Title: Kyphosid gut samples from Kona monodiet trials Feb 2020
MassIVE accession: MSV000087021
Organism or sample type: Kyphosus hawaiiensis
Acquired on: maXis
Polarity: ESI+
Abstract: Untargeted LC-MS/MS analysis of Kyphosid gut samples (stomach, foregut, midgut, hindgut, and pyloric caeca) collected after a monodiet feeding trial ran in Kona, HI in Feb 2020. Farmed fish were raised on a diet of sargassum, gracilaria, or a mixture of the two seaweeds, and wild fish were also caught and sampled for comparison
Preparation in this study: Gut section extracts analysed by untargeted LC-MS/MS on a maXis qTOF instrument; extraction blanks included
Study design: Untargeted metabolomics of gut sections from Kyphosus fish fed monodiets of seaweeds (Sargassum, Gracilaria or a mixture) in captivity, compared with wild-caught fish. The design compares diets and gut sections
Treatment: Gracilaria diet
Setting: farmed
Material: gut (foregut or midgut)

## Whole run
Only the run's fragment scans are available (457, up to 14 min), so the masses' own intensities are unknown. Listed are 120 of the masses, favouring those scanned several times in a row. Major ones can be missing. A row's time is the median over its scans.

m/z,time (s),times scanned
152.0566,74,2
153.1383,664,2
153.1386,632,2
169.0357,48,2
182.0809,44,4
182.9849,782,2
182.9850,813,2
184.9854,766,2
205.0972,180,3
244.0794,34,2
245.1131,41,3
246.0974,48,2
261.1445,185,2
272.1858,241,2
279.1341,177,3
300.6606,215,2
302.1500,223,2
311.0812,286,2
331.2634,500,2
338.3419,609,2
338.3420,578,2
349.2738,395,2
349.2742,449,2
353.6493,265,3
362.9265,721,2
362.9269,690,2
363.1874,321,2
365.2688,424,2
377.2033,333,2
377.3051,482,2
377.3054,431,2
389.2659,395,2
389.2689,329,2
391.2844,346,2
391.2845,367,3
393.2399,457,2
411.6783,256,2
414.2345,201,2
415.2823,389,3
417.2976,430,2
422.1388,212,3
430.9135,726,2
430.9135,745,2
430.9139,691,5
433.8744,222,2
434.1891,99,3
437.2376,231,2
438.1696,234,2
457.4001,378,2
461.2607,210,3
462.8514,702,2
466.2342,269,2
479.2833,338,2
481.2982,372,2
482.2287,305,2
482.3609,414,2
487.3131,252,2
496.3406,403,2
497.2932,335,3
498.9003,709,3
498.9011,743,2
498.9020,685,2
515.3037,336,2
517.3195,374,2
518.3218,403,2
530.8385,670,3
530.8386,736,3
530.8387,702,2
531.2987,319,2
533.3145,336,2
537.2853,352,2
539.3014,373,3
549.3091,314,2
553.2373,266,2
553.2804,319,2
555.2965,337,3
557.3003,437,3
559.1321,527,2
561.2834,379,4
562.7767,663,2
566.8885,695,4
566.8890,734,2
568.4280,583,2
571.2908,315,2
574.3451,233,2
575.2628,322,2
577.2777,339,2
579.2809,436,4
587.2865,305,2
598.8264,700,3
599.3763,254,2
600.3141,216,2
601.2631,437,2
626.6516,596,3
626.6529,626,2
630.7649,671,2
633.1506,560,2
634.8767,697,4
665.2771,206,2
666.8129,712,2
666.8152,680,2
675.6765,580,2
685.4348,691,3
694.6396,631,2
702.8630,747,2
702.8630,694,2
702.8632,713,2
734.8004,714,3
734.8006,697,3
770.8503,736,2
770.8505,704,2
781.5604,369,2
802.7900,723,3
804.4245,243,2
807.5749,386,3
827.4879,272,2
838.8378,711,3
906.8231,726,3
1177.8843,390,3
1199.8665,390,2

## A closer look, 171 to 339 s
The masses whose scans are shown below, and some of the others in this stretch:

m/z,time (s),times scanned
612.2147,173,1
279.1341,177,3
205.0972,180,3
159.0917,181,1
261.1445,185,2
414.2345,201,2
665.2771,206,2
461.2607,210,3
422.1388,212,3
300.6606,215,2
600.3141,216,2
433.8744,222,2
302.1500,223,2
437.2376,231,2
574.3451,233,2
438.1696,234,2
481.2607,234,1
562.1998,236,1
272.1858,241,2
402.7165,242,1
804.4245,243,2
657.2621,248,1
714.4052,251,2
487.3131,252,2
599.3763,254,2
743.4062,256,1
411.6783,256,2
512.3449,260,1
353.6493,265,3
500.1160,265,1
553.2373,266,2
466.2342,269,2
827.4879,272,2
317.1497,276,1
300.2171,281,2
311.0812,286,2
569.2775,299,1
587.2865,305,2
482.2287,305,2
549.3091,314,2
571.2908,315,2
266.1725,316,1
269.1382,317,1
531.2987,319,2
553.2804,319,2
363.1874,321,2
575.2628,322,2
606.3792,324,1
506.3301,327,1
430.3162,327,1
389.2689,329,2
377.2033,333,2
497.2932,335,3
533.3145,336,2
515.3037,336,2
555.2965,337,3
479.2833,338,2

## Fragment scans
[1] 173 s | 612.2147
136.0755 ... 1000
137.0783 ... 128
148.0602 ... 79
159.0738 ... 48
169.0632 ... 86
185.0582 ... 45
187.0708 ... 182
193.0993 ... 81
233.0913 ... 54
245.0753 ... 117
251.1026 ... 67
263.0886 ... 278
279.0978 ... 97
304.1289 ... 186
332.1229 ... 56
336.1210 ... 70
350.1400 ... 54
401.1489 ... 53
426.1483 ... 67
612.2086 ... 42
Low-mass fragments fit 148.0602 C5H10NO4+, 136.0755 C8H10NO+. Often a marker: 136.0755 (tyrosine immonium); isomers are possible.

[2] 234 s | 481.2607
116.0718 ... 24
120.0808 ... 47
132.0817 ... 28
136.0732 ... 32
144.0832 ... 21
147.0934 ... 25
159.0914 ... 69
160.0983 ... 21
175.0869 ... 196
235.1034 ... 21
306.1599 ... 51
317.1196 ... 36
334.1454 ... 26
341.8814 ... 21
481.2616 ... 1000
Low-mass fragments fit 159.0914 C10H11N2+, 120.0808 C8H10N+. Often a marker: 159.0914 (tryptophan immonium), 120.0808 (phenylalanine immonium); isomers are possible.

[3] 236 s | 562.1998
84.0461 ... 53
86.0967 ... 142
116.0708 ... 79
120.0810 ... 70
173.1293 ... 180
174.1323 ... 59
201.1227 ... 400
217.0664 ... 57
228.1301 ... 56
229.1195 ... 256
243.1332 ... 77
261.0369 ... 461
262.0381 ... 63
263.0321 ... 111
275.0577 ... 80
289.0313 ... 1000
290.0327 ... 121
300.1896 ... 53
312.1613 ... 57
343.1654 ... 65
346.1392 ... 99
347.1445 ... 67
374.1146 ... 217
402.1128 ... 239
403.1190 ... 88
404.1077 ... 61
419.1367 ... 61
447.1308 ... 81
Low-mass fragments fit 120.0810 C8H10N+, 116.0708 C5H10NO2+, 86.0967 C5H12N+.

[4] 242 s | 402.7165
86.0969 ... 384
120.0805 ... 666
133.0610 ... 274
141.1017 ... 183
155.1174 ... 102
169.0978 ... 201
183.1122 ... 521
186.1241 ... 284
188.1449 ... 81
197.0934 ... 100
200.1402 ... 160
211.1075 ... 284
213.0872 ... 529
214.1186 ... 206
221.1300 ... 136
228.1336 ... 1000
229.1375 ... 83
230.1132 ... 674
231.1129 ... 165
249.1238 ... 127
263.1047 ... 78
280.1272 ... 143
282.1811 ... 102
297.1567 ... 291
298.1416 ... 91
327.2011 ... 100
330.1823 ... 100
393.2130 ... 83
Low-mass fragments fit 120.0805 C8H10N+, 86.0969 C5H12N+. Often a marker: 120.0805 (phenylalanine immonium), 86.0969 (leucine or isoleucine immonium); isomers are possible.

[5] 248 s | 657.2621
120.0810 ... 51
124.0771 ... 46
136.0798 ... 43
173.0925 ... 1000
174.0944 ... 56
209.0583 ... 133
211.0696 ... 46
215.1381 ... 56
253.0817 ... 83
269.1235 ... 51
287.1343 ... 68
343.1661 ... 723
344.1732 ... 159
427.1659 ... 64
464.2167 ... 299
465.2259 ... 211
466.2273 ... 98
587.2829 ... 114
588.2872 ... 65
Low-mass fragments fit 173.0925 C7H13N2O3+, 120.0810 C8H10N+.

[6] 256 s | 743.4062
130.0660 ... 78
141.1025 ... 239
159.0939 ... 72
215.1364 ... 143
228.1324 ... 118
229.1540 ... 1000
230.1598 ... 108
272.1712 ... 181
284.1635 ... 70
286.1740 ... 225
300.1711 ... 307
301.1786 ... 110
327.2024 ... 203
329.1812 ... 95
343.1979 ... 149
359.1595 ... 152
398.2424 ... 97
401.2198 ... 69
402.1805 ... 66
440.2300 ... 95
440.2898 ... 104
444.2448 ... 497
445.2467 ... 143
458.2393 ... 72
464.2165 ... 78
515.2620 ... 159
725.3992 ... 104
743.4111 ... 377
Level 4: C37H55FN8O5S | [M+H]+.
Peak formulas, by exact mass: 141.1025 = C7H13N2O+; 228.1324 = C8H16N6O2+•; 272.1712 = C11H22N5O3+; 286.1740 = C14H25FN3S+; 301.1786 = C12H22FN6O2+; 464.2165 = C27H31FN3OS+; 725.3992 = C37H54FN8O4S+ loss of H2O; 743.4111 = C37H56FN8O5S+ (precursor)

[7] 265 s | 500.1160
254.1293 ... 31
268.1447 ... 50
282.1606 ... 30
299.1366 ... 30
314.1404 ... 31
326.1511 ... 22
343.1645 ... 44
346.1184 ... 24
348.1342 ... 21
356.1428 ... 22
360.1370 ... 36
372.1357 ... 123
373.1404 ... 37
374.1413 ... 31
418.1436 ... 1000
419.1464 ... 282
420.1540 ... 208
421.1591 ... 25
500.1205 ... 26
Tentative formulas, best first: C20H26N3O8S2+, score 0.09.

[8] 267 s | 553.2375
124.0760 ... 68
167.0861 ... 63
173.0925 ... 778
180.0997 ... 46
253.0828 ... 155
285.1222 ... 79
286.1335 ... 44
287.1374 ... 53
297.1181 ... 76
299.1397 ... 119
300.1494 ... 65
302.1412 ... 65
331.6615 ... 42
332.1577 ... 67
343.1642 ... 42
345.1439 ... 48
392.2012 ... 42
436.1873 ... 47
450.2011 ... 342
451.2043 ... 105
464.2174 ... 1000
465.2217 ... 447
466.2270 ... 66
Low-mass fragments fit 173.0925 C7H13N2O3+, 167.0861 C13H11+, 124.0760 C7H10NO+.

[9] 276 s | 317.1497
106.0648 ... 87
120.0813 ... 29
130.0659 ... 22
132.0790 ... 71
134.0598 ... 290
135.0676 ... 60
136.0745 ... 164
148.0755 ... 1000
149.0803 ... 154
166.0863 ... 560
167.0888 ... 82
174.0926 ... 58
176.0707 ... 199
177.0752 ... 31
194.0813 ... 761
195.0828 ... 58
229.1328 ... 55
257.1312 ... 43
Ion C17H21N2O4+, likely [M+H]+ of C17H20N2O4; structure open. Confidence 0.86.
Peak formulas, by exact mass: 106.0648 = C7H8N+; 134.0598 = C8H8NO+; 148.0755 = C9H10NO+; 166.0863 = C9H12NO2+; 176.0707 = C10H10NO2+; 194.0813 = C10H12NO3+; 229.1328 = C14H17N2O+ loss of C3H4O3
Candidates for C17H20N2O4 [M+H]+, with the chance of each: 0.13 Cc1c(C=O)[nH]c(Cc2[nH]c(C=O)c(C)c2CCC(=O)O)c1C (in silico); 0.03 Cc1c(C=O)[nH]c(Cc2[nH]c(C=O)c(CCC(=O)O)c2C)c1C (in silico); 0.84 something else

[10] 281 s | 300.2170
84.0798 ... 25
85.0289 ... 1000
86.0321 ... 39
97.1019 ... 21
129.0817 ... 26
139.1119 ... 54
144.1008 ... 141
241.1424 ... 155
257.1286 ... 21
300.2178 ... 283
Fragments are those of a acylcarnitine. Mass fits CAR 9:1, C16H29NO4, as [M+H]+. The chain is known only by its carbons and double bonds.
Peak formulas, by exact mass: 85.0289 = C4H5O2+; 139.1119 = C9H15O+; 300.2178 = C16H30NO4+ (precursor)

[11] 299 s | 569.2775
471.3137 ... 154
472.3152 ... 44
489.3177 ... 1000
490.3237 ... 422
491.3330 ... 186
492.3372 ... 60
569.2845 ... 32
Ion C27H46NaO9S+, likely [M+Na]+ of C27H46O9S; structure open. Confidence 0.98. Class: Steroids and steroid derivatives.
Peak formulas, by exact mass: 489.3177 = C27H46NaO6+ loss of SO3

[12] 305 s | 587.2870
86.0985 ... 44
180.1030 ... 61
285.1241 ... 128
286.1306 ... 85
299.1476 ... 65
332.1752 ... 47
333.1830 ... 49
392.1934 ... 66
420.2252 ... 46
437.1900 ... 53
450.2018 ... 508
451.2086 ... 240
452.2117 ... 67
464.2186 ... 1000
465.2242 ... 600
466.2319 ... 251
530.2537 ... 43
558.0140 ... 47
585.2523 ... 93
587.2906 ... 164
Ion C33H39N4O6+, likely [M+H]+ of C33H38N4O6; structure open. Confidence 0.97. Class: Tetrapyrroles and derivatives.
Peak formulas, by exact mass: 285.1241 = C16H17N2O3+; 332.1752 = C21H22N3O+; 450.2018 = C25H28N3O5+; 464.2186 = C26H30N3O5+; 530.2537 = C32H36NO6+ loss of CH3N3; 587.2906 = C33H39N4O6+ (precursor)

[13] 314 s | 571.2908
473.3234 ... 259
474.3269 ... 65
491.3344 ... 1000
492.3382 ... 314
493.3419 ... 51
Ion C27H48NaO9S+, likely [M+Na]+ of C27H48O9S; structure open. Confidence 0.99. Class: Steroids and steroid derivatives.
Peak formulas, by exact mass: 473.3234 = C27H46NaO5+ loss of H2O4S; 491.3344 = C27H48NaO6+ loss of SO3

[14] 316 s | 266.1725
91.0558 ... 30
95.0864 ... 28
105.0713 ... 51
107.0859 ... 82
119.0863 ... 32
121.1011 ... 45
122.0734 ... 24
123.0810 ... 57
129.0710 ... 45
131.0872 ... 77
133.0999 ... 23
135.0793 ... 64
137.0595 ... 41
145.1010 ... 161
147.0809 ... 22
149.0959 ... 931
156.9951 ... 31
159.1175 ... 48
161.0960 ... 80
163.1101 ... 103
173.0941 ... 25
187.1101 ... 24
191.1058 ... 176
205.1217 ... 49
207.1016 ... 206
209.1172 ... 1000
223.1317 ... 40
Unassigned.

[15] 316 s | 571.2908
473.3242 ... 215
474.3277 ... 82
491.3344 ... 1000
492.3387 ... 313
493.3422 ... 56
Ion C27H48NaO9S+, likely [M+Na]+ of C27H48O9S; structure open. Confidence 0.99.
Peak formulas, by exact mass: 473.3242 = C27H46NaO5+ loss of H2O4S; 491.3344 = C27H48NaO6+ loss of SO3

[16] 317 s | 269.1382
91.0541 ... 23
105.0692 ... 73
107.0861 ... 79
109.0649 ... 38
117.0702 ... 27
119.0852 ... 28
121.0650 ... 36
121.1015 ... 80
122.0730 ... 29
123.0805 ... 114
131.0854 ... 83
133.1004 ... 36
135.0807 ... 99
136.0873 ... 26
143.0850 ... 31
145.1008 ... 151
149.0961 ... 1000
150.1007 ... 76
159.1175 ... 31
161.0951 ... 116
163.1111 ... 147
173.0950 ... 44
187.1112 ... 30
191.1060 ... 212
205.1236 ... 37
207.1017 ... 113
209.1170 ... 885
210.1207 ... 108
Ion C14H21O5+, likely [M+H]+ of C14H20O5; structure open. Confidence 0.96.
Peak formulas, by exact mass: 105.0692 = C8H9+; 107.0861 = C8H11+; 121.1015 = C9H13+; 123.0805 = C8H11O+; 131.0854 = C10H11+; 135.0807 = C9H11O+; 145.1008 = C11H13+; 149.0961 = C10H13O+; 163.1111 = C11H15O+; 191.1060 = C12H15O2+ loss of C2H6O3; 207.1017 = C12H15O3+ loss of C2H6O2; 209.1170 = C12H17O3+ loss of C2H4O2
Candidates for C14H20O5 [M+H]+, with the chance of each: 0.38 3,4-dimethyl-5-carboxyethyl-2-furanpentanoic acid, Cc1c(CCCCC(=O)O)oc(CCC(=O)O)c1C; 0.10 CC(=O)C1CCC(C)C2CCC3(C)OOC12C(=O)O3; 0.05 2-[2-(carboxymethyl)-5-hydroxy-2-adamantyl]acetic acid, O=C(O)CC1(CC(=O)O)C2CC3CC1CC(O)(C3)C2; 0.04 CC1CCC2CC(=O)OC3OC4(C)CCC1C23OO4; 0.43 something else

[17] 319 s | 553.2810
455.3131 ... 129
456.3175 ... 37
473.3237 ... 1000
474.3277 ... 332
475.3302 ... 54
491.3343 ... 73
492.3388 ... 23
Ion C27H46NaO8S+, likely [M+Na]+ of C27H46O8S; structure open. Confidence 0.95. Class: Steroids and steroid derivatives.
Peak formulas, by exact mass: 455.3131 = C27H44NaO4+ loss of H2O4S; 473.3237 = C27H46NaO5+ loss of SO3

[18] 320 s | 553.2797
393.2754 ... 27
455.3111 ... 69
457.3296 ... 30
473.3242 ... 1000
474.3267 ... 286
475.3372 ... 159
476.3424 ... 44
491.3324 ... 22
Ion C27H46NaO8S+, likely [M+Na]+ of C27H46O8S; structure open. Confidence 0.96. Class: Steroids and steroid derivatives.
Peak formulas, by exact mass: 473.3242 = C27H46NaO5+ loss of SO3

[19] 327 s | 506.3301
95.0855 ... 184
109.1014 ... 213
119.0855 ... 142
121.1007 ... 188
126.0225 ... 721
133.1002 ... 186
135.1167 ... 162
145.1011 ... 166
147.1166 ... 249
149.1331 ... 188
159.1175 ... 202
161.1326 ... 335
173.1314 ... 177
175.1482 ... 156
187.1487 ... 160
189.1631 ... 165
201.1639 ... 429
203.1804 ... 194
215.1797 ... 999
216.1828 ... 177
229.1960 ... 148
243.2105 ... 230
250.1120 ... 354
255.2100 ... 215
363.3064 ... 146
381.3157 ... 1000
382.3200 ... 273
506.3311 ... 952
Level 3: related to the [M+H-2H2O]+ ion of Taurodeoxycholic acid, CC(CCC(=O)NCCS(=O)(=O)O)C1CCC2C3CCC4CC(O)CCC4(C)C3CC(O)C12C, with +C3H6 (+42.0470 Da). Ion formula C29H48NO4S+. The link is tentative.
Peak formulas, by exact mass: 109.1014 = C8H13+; 119.0855 = C9H11+; 121.1007 = C9H13+; 126.0225 = C2H8NO3S+; 135.1167 = C10H15+; 145.1011 = C11H13+; 147.1166 = C11H15+; 149.1331 = C11H17+; 159.1175 = C12H15+; 161.1326 = C12H17+; 175.1482 = C13H19+; 187.1487 = C14H19+; 189.1631 = C14H21+; 201.1639 = C15H21+; 203.1804 = C15H23+; 215.1797 = C16H23+; 229.1960 = C17H25+; 243.2105 = C18H27+; 255.2100 = C19H27+; 381.3157 = C27H41O+; 506.3311 = C29H48NO4S+ (precursor)

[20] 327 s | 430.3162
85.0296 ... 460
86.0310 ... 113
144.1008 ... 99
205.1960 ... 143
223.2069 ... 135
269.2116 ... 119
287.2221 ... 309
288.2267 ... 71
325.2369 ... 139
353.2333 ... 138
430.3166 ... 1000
CAR 16:1;O2, C23H43NO6, [M+H]+; acylcarnitine by its class-specific fragments.
Peak formulas, by exact mass: 205.1960 = C15H25+; 269.2116 = C16H29O3+; 287.2221 = C16H31O4+; 325.2369 = C19H33O4+; 353.2333 = C20H33O5+; 430.3166 = C23H44NO6+ (precursor)

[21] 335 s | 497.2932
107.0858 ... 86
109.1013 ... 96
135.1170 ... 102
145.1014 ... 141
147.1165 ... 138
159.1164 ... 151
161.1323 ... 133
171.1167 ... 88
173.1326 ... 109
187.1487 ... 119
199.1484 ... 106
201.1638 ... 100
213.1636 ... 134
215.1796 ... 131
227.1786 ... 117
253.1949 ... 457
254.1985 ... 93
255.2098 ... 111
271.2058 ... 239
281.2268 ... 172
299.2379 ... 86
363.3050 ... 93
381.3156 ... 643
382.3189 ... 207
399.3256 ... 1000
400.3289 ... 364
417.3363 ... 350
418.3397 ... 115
[M+H-2H2O]+ of C27H48O8S: 5b-Cyprinol sulfate, CC(CCCC(CO)COS(=O)(=O)O)C1CCC2C3C(O)CC4CC(O)CCC4(C)C3CC(O)C12C, or an isomer much like it. Confidence 0.94. Class: Steroids and steroid derivatives.
Peak formulas, by exact mass: 107.0858 = C8H11+; 109.1013 = C8H13+; 135.1170 = C10H15+; 145.1014 = C11H13+; 147.1165 = C11H15+; 159.1164 = C12H15+; 161.1323 = C12H17+; 171.1167 = C13H15+; 173.1326 = C13H17+; 187.1487 = C14H19+; 199.1484 = C15H19+; 201.1638 = C15H21+; 213.1636 = C16H21+; 215.1796 = C16H23+; 227.1786 = C17H23+; 253.1949 = C19H25+; 271.2058 = C19H27O+; 281.2268 = C21H29+; 299.2379 = C21H31O+; 399.3256 = C27H43O2+ loss of H2O4S; 417.3363 = C27H45O3+ loss of SO3
Candidates for C27H48O8S [M+H-2H2O]+, with the chance of each: 0.07 CC(CCCC(C)(O)COS(=O)(=O)O)C1CCC2C3C(O)CC4CC(O)CCC4(C)C3CC(O)C12C; 0.07 5b-Cyprinol sulfate, CC(CCCC(CO)COS(=O)(=O)O)C1CCC2C3C(O)CC4CC(O)CCC4(C)C3CC(O)C12C; 0.86 something else

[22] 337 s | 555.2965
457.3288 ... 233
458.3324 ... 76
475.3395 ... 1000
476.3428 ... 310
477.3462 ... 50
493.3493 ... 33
Ion C27H48NaO8S+, likely [M+Na]+ of C27H48O8S; structure open. Confidence 1.00. Class: Steroids and steroid derivatives.
Peak formulas, by exact mass: 457.3288 = C27H46NaO4+ loss of H2O4S; 475.3395 = C27H48NaO5+ loss of SO3

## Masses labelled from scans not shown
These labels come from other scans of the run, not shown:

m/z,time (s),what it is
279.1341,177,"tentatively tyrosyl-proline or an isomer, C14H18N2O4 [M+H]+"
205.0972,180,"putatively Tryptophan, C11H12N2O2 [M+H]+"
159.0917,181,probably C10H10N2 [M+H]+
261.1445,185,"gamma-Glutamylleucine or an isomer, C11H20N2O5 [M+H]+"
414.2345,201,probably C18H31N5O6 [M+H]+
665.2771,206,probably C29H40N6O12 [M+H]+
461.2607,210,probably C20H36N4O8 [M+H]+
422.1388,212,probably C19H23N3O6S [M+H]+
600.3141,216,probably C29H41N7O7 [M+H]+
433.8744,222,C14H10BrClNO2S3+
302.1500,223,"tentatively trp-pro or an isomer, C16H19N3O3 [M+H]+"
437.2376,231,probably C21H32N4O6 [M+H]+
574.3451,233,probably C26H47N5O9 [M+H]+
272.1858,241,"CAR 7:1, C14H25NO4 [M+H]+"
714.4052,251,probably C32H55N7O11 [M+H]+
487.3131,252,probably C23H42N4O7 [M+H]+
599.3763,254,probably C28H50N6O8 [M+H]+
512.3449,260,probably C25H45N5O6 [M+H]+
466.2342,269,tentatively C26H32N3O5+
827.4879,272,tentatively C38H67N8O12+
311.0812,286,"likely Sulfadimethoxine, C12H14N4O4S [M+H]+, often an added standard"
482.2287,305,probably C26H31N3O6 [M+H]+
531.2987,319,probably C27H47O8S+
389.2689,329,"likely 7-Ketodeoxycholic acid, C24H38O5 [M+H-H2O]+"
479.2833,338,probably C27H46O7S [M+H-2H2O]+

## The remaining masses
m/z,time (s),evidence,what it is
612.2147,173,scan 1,not assigned
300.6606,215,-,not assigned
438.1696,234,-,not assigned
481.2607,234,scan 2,not assigned
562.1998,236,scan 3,not assigned
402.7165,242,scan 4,not assigned
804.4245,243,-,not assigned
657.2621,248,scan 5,not assigned
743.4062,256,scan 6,probably C37H55FN8O5S [M+H]+
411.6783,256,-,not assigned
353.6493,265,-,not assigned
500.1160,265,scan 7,not assigned
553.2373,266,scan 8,not assigned
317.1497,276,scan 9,probably C17H20N2O4 [M+H]+
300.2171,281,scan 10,"CAR 9:1, C16H29NO4 [M+H]+"
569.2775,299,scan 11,probably C27H46O9S [M+Na]+
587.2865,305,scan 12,probably C33H38N4O6 [M+H]+
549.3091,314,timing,probably [M+H]+ of the molecule that gives 571.2908 (C27H48O9S)
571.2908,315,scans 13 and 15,probably C27H48O9S [M+Na]+
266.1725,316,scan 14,not assigned
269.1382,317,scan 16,probably C14H20O5 [M+H]+
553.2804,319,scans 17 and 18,probably C27H46O8S [M+Na]+
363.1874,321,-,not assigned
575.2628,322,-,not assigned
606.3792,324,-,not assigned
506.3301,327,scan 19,C29H48NO4S+
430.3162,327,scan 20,"CAR 16:1;O2, C23H43NO6 [M+H]+"
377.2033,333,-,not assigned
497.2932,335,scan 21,"5b-Cyprinol sulfate or an isomer, C27H48O8S [M+H-2H2O]+"
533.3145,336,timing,probably [M+H]+ of the molecule that gives 497.2932 (5b-Cyprinol sulfate or an isomer)
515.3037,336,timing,probably [M+H-H2O]+ of the molecule that gives 497.2932 (5b-Cyprinol sulfate or an isomer)
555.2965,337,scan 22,probably C27H48O8S [M+Na]+

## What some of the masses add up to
- At 315 s, 2 masses probably come from one molecule, C27H48O9S: 571.2908 [M+Na]+ and 549.3091 [M+H]+.
- At 335 s, 3 masses probably come from one molecule, 5b-Cyprinol sulfate or an isomer (C27H48O8S): 497.2932 [M+H-2H2O]+, 533.3145 [M+H]+ and 515.3037 [M+H-H2O]+.